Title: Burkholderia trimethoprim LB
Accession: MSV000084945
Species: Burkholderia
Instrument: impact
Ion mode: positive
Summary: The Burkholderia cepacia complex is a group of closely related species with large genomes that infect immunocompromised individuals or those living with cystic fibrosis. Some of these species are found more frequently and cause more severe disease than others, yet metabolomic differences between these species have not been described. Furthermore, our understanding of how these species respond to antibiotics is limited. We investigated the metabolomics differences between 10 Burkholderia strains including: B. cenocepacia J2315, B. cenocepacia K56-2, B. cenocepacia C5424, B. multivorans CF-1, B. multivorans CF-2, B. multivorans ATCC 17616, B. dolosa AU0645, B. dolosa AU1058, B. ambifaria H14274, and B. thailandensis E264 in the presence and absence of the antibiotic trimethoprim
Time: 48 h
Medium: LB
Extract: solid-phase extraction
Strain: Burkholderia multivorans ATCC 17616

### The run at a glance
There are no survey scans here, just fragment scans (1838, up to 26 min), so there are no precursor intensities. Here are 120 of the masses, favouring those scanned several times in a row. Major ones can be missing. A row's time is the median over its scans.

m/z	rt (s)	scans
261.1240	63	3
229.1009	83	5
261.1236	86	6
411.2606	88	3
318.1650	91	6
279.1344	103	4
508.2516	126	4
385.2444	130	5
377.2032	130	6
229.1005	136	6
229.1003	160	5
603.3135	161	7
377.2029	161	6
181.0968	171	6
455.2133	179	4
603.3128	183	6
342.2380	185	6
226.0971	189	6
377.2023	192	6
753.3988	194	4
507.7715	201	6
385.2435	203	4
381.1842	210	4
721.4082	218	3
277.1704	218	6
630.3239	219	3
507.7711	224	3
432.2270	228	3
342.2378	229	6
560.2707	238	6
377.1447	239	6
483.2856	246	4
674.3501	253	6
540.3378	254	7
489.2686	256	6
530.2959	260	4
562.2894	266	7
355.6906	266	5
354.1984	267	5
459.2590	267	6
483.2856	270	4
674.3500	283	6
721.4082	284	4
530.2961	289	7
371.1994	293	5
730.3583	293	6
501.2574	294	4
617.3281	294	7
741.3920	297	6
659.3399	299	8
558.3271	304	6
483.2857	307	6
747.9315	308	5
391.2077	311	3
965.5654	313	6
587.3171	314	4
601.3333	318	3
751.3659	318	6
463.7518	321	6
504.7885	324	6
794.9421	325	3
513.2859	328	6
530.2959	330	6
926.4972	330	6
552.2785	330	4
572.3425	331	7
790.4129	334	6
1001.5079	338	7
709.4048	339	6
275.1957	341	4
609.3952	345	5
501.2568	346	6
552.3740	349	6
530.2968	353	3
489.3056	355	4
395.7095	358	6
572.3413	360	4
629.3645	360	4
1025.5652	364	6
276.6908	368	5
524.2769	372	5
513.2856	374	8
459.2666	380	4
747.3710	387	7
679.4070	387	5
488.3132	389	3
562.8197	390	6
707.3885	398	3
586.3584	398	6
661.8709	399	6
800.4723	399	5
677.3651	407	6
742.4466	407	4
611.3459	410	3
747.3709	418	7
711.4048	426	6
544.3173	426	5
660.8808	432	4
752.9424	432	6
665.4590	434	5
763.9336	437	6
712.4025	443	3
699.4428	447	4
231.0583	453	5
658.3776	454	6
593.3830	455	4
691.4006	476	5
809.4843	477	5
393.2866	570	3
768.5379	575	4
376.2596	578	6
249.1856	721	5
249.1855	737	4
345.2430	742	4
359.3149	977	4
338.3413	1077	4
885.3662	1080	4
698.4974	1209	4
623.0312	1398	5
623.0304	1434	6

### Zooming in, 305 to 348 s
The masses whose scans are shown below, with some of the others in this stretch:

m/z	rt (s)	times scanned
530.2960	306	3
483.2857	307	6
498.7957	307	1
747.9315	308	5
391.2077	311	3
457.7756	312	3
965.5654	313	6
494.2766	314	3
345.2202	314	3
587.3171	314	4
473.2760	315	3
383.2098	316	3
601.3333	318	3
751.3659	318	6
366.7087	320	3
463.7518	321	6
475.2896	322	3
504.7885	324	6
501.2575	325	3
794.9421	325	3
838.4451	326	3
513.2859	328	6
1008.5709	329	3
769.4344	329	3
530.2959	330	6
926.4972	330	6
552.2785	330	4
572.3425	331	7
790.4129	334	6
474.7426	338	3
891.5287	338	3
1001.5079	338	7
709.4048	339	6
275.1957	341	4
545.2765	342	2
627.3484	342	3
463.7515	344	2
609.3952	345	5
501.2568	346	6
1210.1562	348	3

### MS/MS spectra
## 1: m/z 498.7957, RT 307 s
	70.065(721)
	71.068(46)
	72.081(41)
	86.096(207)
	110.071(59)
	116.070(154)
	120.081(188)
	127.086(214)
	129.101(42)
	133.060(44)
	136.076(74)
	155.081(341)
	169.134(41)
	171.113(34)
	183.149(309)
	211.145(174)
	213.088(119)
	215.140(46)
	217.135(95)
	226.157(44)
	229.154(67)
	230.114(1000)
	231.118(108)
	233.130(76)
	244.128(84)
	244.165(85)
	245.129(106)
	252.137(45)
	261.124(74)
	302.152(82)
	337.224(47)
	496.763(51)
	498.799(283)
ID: Low-mass fragments fit 116.070 C5H10NO2+, 86.096 C5H12N+, 70.065 C4H8N+. Possible markers: 86.096 (leucine or isoleucine immonium), 70.065 (proline immonium).

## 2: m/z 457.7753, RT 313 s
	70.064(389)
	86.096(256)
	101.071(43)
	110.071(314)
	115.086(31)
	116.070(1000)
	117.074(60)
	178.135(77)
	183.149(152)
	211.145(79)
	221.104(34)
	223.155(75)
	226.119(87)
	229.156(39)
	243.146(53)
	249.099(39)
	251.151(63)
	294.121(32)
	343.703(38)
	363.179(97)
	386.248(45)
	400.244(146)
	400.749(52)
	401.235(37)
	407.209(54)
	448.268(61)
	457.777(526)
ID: Low-mass fragments fit 116.070 C5H10NO2+, 86.096 C5H12N+, 70.064 C4H8N+. Possible markers: 86.096 (leucine or isoleucine immonium), 70.064 (proline immonium).

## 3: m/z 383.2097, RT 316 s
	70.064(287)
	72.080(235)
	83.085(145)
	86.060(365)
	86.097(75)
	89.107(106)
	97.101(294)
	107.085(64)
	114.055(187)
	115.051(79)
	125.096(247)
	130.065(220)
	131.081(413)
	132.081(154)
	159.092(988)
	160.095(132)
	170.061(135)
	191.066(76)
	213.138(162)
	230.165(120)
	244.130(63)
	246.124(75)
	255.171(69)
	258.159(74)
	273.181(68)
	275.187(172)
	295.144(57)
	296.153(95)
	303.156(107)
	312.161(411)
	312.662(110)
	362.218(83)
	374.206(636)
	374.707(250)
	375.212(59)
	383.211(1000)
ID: Low-mass fragments fit 132.081 C9H10N+, 130.065 C9H8N+, 114.055 C5H8NO2+, 97.101 C7H13+, 89.107 C4H13N2+, 86.097 C5H12N+, 86.060 C4H8NO+, 83.085 C6H11+, 72.080 C4H10N+, 70.064 C4H8N+. Possible markers: 130.065 (indole methylene), 70.064 (proline immonium).

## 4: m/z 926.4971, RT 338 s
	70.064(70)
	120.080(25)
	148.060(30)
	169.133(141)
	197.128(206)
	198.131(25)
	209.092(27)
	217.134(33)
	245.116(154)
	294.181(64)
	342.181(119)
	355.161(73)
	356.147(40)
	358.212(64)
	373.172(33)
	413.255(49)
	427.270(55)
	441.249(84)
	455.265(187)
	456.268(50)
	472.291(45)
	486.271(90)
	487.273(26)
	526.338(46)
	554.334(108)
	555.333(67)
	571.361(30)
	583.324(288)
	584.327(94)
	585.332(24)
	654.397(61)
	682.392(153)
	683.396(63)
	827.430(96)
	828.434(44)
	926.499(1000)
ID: Ion formula probably C45H68N9O12+. Confidence 0.70.
Ranked candidates for C45H67N9O12 [M+H]+:
  CCC(C)C(NC(=O)C(Cc1ccccc1)NC(=O)C1CCCN1C(=O)C1CCCN1C(=O)C(N)C(C)C)C(=O)NC(CCC(N)=O)C(=O)N1CCCC1C(=O)NC(CCC(=O)O)C(=O)O: 0.11
  CC(C)CC(NC(=O)C(Cc1ccccc1)NC(=O)C1CCCN1C(=O)C1CCCN1C(=O)C(N)C(C)C)C(=O)NC(CCC(N)=O)C(=O)N1CCCC1C(=O)NC(CCC(=O)O)C(=O)O (in silico): 0.03
  not listed: 0.86
Peak assignments:
  926.499 C45H68N9O12+ (precursor)
  827.430 C40H59N8O11+ (C5H9NO lost)
  217.134 C13H17N2O+
  209.092 C10H13N2O3+
  197.128 C10H17N2O2+
  169.133 C9H17N2O+
  148.060 C5H10NO4+
  70.064 C4H8N+

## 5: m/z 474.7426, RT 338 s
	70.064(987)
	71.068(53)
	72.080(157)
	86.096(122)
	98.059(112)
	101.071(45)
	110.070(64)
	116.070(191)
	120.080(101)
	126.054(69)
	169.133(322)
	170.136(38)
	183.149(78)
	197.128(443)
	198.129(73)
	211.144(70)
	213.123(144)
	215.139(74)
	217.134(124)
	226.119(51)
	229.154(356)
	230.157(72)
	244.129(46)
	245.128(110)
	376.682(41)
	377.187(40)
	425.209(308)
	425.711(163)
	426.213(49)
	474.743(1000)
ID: Low-mass fragments fit 116.070 C5H10NO2+, 86.096 C5H12N+, 72.080 C4H10N+, 70.064 C4H8N+. Possible markers: 70.064 (proline immonium).

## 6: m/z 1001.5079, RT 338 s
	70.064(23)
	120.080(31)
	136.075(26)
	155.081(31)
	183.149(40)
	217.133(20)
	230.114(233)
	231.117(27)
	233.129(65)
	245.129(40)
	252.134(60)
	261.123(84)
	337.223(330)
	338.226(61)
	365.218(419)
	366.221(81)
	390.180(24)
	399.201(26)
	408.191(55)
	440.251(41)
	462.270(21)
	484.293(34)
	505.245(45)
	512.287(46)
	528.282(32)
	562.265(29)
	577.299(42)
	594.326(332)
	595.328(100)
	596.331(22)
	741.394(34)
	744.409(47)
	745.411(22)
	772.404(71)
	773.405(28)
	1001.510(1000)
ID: [M+H]+ of C50H68N10O12; a weak lead is CCC(C)C(NC(=O)C1CCCN1C(=O)CNC(=O)C1CCCN1C(=O)C(Cc1ccccc1)NC(=O)C1CCCN1C(=O)C(N)Cc1ccc(O)cc1)C(=O)N1CCCC1C(=O)NC(CC(N)=O)C(=O)O or something close to it. Confidence 0.51.
Ranked candidates for C50H68N10O12 [M+H]+:
  CCC(C)C(NC(=O)C1CCCN1C(=O)CNC(=O)C1CCCN1C(=O)C(Cc1ccccc1)NC(=O)C1CCCN1C(=O)C(N)Cc1ccc(O)cc1)C(=O)N1CCCC1C(=O)NC(CC(N)=O)C(=O)O: 0.38
  not listed: 0.62
Peak assignments:
  1001.510 C50H69N10O12+ (precursor)
  261.123 C14H17N2O3+
  252.134 C12H18N3O3+
  245.129 C14H17N2O2+
  233.129 C13H17N2O2+
  217.133 C13H17N2O+
  155.081 C7H11N2O2+
  136.075 C8H10NO+
  70.064 C4H8N+

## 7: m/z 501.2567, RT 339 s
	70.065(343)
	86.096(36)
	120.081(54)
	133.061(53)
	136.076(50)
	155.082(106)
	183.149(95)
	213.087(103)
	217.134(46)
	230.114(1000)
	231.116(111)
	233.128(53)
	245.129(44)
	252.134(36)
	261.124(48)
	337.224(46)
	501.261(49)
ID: Low-mass fragments fit 70.065 C4H8N+. Possible markers: 70.065 (proline immonium).

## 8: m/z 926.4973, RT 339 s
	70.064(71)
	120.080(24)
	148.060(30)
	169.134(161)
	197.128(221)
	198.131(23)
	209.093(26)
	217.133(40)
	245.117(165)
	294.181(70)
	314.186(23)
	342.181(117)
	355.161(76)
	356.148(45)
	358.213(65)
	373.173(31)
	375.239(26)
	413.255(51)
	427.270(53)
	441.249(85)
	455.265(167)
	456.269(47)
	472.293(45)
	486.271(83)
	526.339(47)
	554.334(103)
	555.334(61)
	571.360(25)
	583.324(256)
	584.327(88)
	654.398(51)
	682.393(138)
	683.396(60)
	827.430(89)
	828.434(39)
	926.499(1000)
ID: Ion formula probably C45H68N9O12+. Confidence 0.70.
Ranked candidates for C45H67N9O12 [M+H]+:
  CCC(C)C(NC(=O)C(Cc1ccccc1)NC(=O)C1CCCN1C(=O)C1CCCN1C(=O)C(N)C(C)C)C(=O)NC(CCC(N)=O)C(=O)N1CCCC1C(=O)NC(CCC(=O)O)C(=O)O: 0.11
  CC(C)CC(NC(=O)C(Cc1ccccc1)NC(=O)C1CCCN1C(=O)C1CCCN1C(=O)C(N)C(C)C)C(=O)NC(CCC(N)=O)C(=O)N1CCCC1C(=O)NC(CCC(=O)O)C(=O)O (in silico): 0.03
  not listed: 0.86
Peak assignments:
  926.499 C45H68N9O12+ (precursor)
  827.430 C40H59N8O11+ (C5H9NO lost)
  294.181 C15H24N3O3+
  245.117 C15H17O3+
  217.133 C13H17N2O+
  209.093 C10H13N2O3+
  197.128 C10H17N2O2+
  169.134 C9H17N2O+
  70.064 C4H8N+

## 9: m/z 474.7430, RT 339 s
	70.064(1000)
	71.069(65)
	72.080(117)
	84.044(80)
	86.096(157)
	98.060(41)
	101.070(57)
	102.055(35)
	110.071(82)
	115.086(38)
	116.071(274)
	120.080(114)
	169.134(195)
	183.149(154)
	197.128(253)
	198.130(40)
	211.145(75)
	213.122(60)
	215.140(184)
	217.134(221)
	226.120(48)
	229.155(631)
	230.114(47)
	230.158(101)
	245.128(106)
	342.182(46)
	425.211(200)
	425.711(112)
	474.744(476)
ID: Low-mass fragments fit 116.071 C5H10NO2+, 101.070 C4H9N2O+, 86.096 C5H12N+, 84.044 C4H6NO+, 72.080 C4H10N+, 70.064 C4H8N+. Possible markers: 86.096 (leucine or isoleucine immonium), 70.064 (proline immonium).

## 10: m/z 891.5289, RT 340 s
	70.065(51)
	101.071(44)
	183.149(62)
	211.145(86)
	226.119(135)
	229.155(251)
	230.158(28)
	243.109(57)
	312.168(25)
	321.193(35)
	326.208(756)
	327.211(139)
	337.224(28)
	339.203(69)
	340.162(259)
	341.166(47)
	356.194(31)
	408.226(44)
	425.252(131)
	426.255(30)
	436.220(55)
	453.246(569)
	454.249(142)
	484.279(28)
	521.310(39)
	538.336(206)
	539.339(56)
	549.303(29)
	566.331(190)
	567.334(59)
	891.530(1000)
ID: [M+H]+ of C42H70N10O11; a weak lead is CCC(C)C(NC(=O)C(CC(N)=O)NC(=O)C(CCC(N)=O)NC(=O)C1CCCN1C(=O)C(N)CC(C)C)C(=O)N1CCCC1C(=O)N1CCCC1C(=O)NC(CC(C)C)C(=O)O or something close to it. Confidence 0.52.
Ranked candidates for C42H70N10O11 [M+H]+:
  CCC(C)C(NC(=O)C(CC(N)=O)NC(=O)C(CCC(N)=O)NC(=O)C1CCCN1C(=O)C(N)CC(C)C)C(=O)N1CCCC1C(=O)N1CCCC1C(=O)NC(CC(C)C)C(=O)O: 0.14
  not listed: 0.86
Peak assignments:
  891.530 C42H71N10O11+ (precursor)
  229.155 C11H21N2O3+
  226.119 C10H16N3O3+
  101.071 C4H9N2O+
  70.065 C4H8N+

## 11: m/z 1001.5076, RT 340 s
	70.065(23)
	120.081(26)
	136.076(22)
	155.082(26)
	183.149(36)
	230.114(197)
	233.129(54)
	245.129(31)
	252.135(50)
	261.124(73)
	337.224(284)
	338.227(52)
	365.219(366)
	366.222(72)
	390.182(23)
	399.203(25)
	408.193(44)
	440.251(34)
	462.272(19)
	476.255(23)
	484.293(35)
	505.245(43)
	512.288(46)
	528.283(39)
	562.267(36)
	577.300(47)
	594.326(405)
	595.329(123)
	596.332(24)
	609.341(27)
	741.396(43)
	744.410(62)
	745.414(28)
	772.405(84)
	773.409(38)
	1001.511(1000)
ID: [M+H]+ of C50H68N10O12; a weak lead is CCC(C)C(NC(=O)C1CCCN1C(=O)CNC(=O)C1CCCN1C(=O)C(Cc1ccccc1)NC(=O)C1CCCN1C(=O)C(N)Cc1ccc(O)cc1)C(=O)N1CCCC1C(=O)NC(CC(N)=O)C(=O)O or something close to it. Confidence 0.51.
Ranked candidates for C50H68N10O12 [M+H]+:
  CCC(C)C(NC(=O)C1CCCN1C(=O)CNC(=O)C1CCCN1C(=O)C(Cc1ccccc1)NC(=O)C1CCCN1C(=O)C(N)Cc1ccc(O)cc1)C(=O)N1CCCC1C(=O)NC(CC(N)=O)C(=O)O: 0.38
  not listed: 0.62
Peak assignments:
  1001.511 C50H69N10O12+ (precursor)
  261.124 C14H17N2O3+
  252.135 C12H18N3O3+
  245.129 C14H17N2O2+
  233.129 C13H17N2O2+
  155.082 C7H11N2O2+
  136.076 C8H10NO+
  70.065 C4H8N+

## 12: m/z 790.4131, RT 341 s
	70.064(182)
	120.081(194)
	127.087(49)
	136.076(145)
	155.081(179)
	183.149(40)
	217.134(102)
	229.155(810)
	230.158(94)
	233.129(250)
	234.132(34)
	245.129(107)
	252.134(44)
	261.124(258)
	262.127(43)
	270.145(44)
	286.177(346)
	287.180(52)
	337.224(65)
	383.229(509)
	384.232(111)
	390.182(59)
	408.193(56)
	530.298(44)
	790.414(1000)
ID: Likely CCC(C)C(NC(=O)C1CCCN1C(=O)CNC(=O)C1CCCN1C(=O)C(Cc1ccccc1)NC(=O)C1CCCN1C(=O)C(N)Cc1ccc(O)cc1)C(=O)O or a close isomer (C41H55N7O9, [M+H]+). Confidence 0.73.
Peak assignments:
  790.414 C41H56N7O9+ (precursor)
  261.124 C14H17N2O3+
  252.134 C12H18N3O3+
  245.129 C14H17N2O2+
  233.129 C13H17N2O2+
  229.155 C11H21N2O3+
  217.134 C13H17N2O+
  155.081 C7H11N2O2+
  136.076 C8H10NO+
  127.087 C6H11N2O+
  70.064 C4H8N+

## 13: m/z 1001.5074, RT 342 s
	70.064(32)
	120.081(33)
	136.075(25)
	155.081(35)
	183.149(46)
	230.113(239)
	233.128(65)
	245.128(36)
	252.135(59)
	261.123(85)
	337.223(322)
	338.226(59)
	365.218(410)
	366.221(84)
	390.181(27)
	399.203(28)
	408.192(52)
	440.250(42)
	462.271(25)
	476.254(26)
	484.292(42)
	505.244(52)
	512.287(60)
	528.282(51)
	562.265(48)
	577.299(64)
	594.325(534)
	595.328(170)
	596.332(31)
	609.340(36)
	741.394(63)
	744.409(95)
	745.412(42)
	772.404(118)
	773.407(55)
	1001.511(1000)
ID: [M+H]+ of C50H68N10O12; a weak lead is CCC(C)C(NC(=O)C1CCCN1C(=O)CNC(=O)C1CCCN1C(=O)C(Cc1ccccc1)NC(=O)C1CCCN1C(=O)C(N)Cc1ccc(O)cc1)C(=O)N1CCCC1C(=O)NC(CC(N)=O)C(=O)O or something close to it. Confidence 0.51.
Ranked candidates for C50H68N10O12 [M+H]+:
  CCC(C)C(NC(=O)C1CCCN1C(=O)CNC(=O)C1CCCN1C(=O)C(Cc1ccccc1)NC(=O)C1CCCN1C(=O)C(N)Cc1ccc(O)cc1)C(=O)N1CCCC1C(=O)NC(CC(N)=O)C(=O)O: 0.38
  not listed: 0.62
Peak assignments:
  1001.511 C50H69N10O12+ (precursor)
  261.123 C14H17N2O3+
  252.135 C12H18N3O3+
  245.128 C14H17N2O2+
  233.128 C13H17N2O2+
  155.081 C7H11N2O2+
  136.075 C8H10NO+
  70.064 C4H8N+

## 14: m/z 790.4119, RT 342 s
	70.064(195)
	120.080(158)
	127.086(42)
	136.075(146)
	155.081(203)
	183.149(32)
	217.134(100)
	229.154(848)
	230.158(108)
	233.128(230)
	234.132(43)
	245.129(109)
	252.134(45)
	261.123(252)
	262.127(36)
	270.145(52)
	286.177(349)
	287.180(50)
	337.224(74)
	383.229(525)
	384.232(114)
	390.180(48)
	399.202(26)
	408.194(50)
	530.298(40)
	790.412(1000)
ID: Likely CCC(C)C(NC(=O)C1CCCN1C(=O)CNC(=O)C1CCCN1C(=O)C(Cc1ccccc1)NC(=O)C1CCCN1C(=O)C(N)Cc1ccc(O)cc1)C(=O)O or a close isomer (C41H55N7O9, [M+H]+). Confidence 0.73.
Peak assignments:
  790.412 C41H56N7O9+ (precursor)
  261.123 C14H17N2O3+
  252.134 C12H18N3O3+
  245.129 C14H17N2O2+
  233.128 C13H17N2O2+
  229.154 C11H21N2O3+
  217.134 C13H17N2O+
  155.081 C7H11N2O2+
  136.075 C8H10NO+
  127.086 C6H11N2O+
  70.064 C4H8N+

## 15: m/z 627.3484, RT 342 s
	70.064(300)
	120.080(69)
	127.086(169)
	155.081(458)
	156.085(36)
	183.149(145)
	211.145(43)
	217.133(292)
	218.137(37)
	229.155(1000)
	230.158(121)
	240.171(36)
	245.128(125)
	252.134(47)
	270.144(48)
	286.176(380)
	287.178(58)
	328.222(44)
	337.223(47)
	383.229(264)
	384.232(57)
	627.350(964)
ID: Likely Isoleucine, L-prolyl-phenylalanyl-prolylglycyl-prolyl-, CCC(C)C(NC(=O)C1CCCN1C(=O)CNC(=O)C1CCCN1C(=O)C(Cc1ccccc1)NC(=O)C1CCCN1)C(=O)O or a close isomer (C32H46N6O7, [M+H]+). Confidence 0.70. Class: Polypeptides.
Peak assignments:
  627.350 C32H47N6O7+ (precursor)
  383.229 C18H31N4O5+
  328.222 C16H30N3O4+
  286.176 C13H24N3O4+
  270.144 C12H20N3O4+
  252.134 C12H18N3O3+
  245.128 C14H17N2O2+
  229.155 C11H21N2O3+
  217.133 C13H17N2O+
  155.081 C7H11N2O2+
  127.086 C6H11N2O+
  70.064 C4H8N+

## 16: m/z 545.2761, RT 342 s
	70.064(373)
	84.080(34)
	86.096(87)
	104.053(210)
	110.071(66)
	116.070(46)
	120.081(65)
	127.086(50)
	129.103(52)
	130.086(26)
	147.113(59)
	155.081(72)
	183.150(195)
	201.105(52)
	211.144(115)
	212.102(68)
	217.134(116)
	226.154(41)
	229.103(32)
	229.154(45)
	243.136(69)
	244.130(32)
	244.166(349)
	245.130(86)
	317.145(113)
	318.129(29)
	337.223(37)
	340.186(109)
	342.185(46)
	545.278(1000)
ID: Ion formula probably C26H42KN4O6+. This ion alone may not settle the call. Confidence 0.64.
Peak assignments:
  545.278 C26H42KN4O6+ (precursor)
  318.129 C12H25KNO6+
  244.166 C11H22N3O3+
  229.154 C11H21N2O3+
  229.103 C18H13+
  226.154 C11H20N3O2+
  212.102 C9H14N3O3+
  201.105 C12H18K+
  155.081 C7H11N2O2+
  147.113 C6H15N2O2+
  130.086 C6H12NO2+
  129.103 C6H13N2O+
  127.086 C6H11N2O+
  116.070 C5H10NO2+
  110.071 C5H8N3+
  86.096 C5H12N+
  84.080 C5H10N+
  70.064 C4H8N+

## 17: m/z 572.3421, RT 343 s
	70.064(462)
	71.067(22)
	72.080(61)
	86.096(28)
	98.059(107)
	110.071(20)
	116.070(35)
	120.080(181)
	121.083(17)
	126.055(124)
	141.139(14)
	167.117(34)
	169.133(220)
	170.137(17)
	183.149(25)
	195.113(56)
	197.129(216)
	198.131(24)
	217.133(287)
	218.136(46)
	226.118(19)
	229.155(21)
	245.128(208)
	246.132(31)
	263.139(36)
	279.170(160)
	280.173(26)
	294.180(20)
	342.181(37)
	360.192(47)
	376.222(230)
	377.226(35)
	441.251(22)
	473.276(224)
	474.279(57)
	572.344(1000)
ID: [M+H]+ of C30H45N5O6; a weak lead is CC(C)CC(NC(=O)C(Cc1ccccc1)NC(=O)C1CCCN1C(=O)C1CCCN1C(=O)C(N)C(C)C)C(=O)O or something close to it. Confidence 0.62.
Peak assignments:
  572.344 C30H46N5O6+ (precursor)
  473.276 C25H37N4O5+ (C5H9NO lost)
  376.222 C20H30N3O4+
  360.192 C19H26N3O4+
  342.181 C19H24N3O3+
  279.170 C15H23N2O3+
  263.139 C14H19N2O3+
  245.128 C14H17N2O2+
  229.155 C11H21N2O3+
  226.118 C10H16N3O3+
  217.133 C13H17N2O+
  197.129 C10H17N2O2+
  195.113 C10H15N2O2+
  169.133 C9H17N2O+
  167.117 C9H15N2O+
  126.055 C6H8NO2+
  116.070 C5H10NO2+
  110.071 C5H8N3+
  98.059 C5H8NO+
  86.096 C5H12N+
  72.080 C4H10N+
  70.064 C4H8N+

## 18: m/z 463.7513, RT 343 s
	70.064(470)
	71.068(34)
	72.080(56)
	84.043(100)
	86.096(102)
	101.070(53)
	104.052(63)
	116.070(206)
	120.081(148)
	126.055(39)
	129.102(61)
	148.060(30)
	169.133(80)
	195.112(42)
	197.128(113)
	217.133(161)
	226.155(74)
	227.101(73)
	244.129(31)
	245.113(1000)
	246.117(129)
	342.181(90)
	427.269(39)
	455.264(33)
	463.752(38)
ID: Low-mass fragments fit 116.070 C5H10NO2+, 101.070 C4H9N2O+, 86.096 C5H12N+, 72.080 C4H10N+, 70.064 C4H8N+. Possible markers: 70.064 (proline immonium).

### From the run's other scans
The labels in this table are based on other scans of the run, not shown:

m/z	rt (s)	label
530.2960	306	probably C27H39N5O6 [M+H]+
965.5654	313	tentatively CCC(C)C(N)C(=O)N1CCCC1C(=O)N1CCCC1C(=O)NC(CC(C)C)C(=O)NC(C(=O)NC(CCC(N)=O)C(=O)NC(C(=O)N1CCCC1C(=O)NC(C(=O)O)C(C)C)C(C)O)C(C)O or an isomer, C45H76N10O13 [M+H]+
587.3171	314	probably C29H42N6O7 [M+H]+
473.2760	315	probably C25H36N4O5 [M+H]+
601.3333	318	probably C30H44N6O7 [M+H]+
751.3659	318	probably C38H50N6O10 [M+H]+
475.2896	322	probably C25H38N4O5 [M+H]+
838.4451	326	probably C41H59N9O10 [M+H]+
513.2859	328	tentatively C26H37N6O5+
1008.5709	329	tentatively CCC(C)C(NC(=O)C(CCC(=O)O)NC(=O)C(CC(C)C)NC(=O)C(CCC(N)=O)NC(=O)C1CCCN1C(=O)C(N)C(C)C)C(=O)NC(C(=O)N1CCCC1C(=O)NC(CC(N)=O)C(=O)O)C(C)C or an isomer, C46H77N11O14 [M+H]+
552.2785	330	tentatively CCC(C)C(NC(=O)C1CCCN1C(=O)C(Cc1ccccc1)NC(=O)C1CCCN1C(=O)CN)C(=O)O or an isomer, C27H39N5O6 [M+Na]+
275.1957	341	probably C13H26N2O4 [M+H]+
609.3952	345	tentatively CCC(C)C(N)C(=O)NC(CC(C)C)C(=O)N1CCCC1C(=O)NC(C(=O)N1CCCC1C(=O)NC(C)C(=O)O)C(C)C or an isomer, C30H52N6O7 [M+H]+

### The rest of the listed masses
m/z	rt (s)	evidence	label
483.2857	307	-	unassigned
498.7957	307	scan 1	unassigned
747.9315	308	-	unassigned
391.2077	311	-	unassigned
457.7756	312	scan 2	unassigned
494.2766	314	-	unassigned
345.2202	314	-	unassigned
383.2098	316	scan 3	unassigned
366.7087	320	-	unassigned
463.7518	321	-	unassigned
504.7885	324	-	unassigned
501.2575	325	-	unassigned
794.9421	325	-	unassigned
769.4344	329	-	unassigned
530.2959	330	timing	probably [M+H]+ of the molecule that gives 552.2785 (C27H39N5O6)
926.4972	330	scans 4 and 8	tentatively C45H68N9O12+
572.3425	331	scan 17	tentatively CC(C)CC(NC(=O)C(Cc1ccccc1)NC(=O)C1CCCN1C(=O)C1CCCN1C(=O)C(N)C(C)C)C(=O)O or an isomer, C30H45N5O6 [M+H]+
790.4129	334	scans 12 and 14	likely CCC(C)C(NC(=O)C1CCCN1C(=O)CNC(=O)C1CCCN1C(=O)C(Cc1ccccc1)NC(=O)C1CCCN1C(=O)C(N)Cc1ccc(O)cc1)C(=O)O or an isomer, C41H55N7O9 [M+H]+
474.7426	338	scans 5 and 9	unassigned
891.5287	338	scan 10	tentatively CCC(C)C(NC(=O)C(CC(N)=O)NC(=O)C(CCC(N)=O)NC(=O)C1CCCN1C(=O)C(N)CC(C)C)C(=O)N1CCCC1C(=O)N1CCCC1C(=O)NC(CC(C)C)C(=O)O or an isomer, C42H70N10O11 [M+H]+
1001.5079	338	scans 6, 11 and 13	tentatively CCC(C)C(NC(=O)C1CCCN1C(=O)CNC(=O)C1CCCN1C(=O)C(Cc1ccccc1)NC(=O)C1CCCN1C(=O)C(N)Cc1ccc(O)cc1)C(=O)N1CCCC1C(=O)NC(CC(N)=O)C(=O)O or an isomer, C50H68N10O12 [M+H]+
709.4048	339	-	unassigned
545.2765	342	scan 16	tentatively C26H42KN4O6+
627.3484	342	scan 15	likely Isoleucine, L-prolyl-phenylalanyl-prolylglycyl-prolyl- or an isomer, C32H46N6O7 [M+H]+
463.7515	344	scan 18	unassigned
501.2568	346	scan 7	unassigned
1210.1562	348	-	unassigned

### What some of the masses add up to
- At 330 s, 2 masses probably come from one molecule, tentatively CCC(C)C(NC(=O)C1CCCN1C(=O)C(Cc1ccccc1)NC(=O)C1CCCN1C(=O)CN)C(=O)O or an isomer (C27H39N5O6): 552.2785 [M+Na]+ and 530.2959 [M+H]+.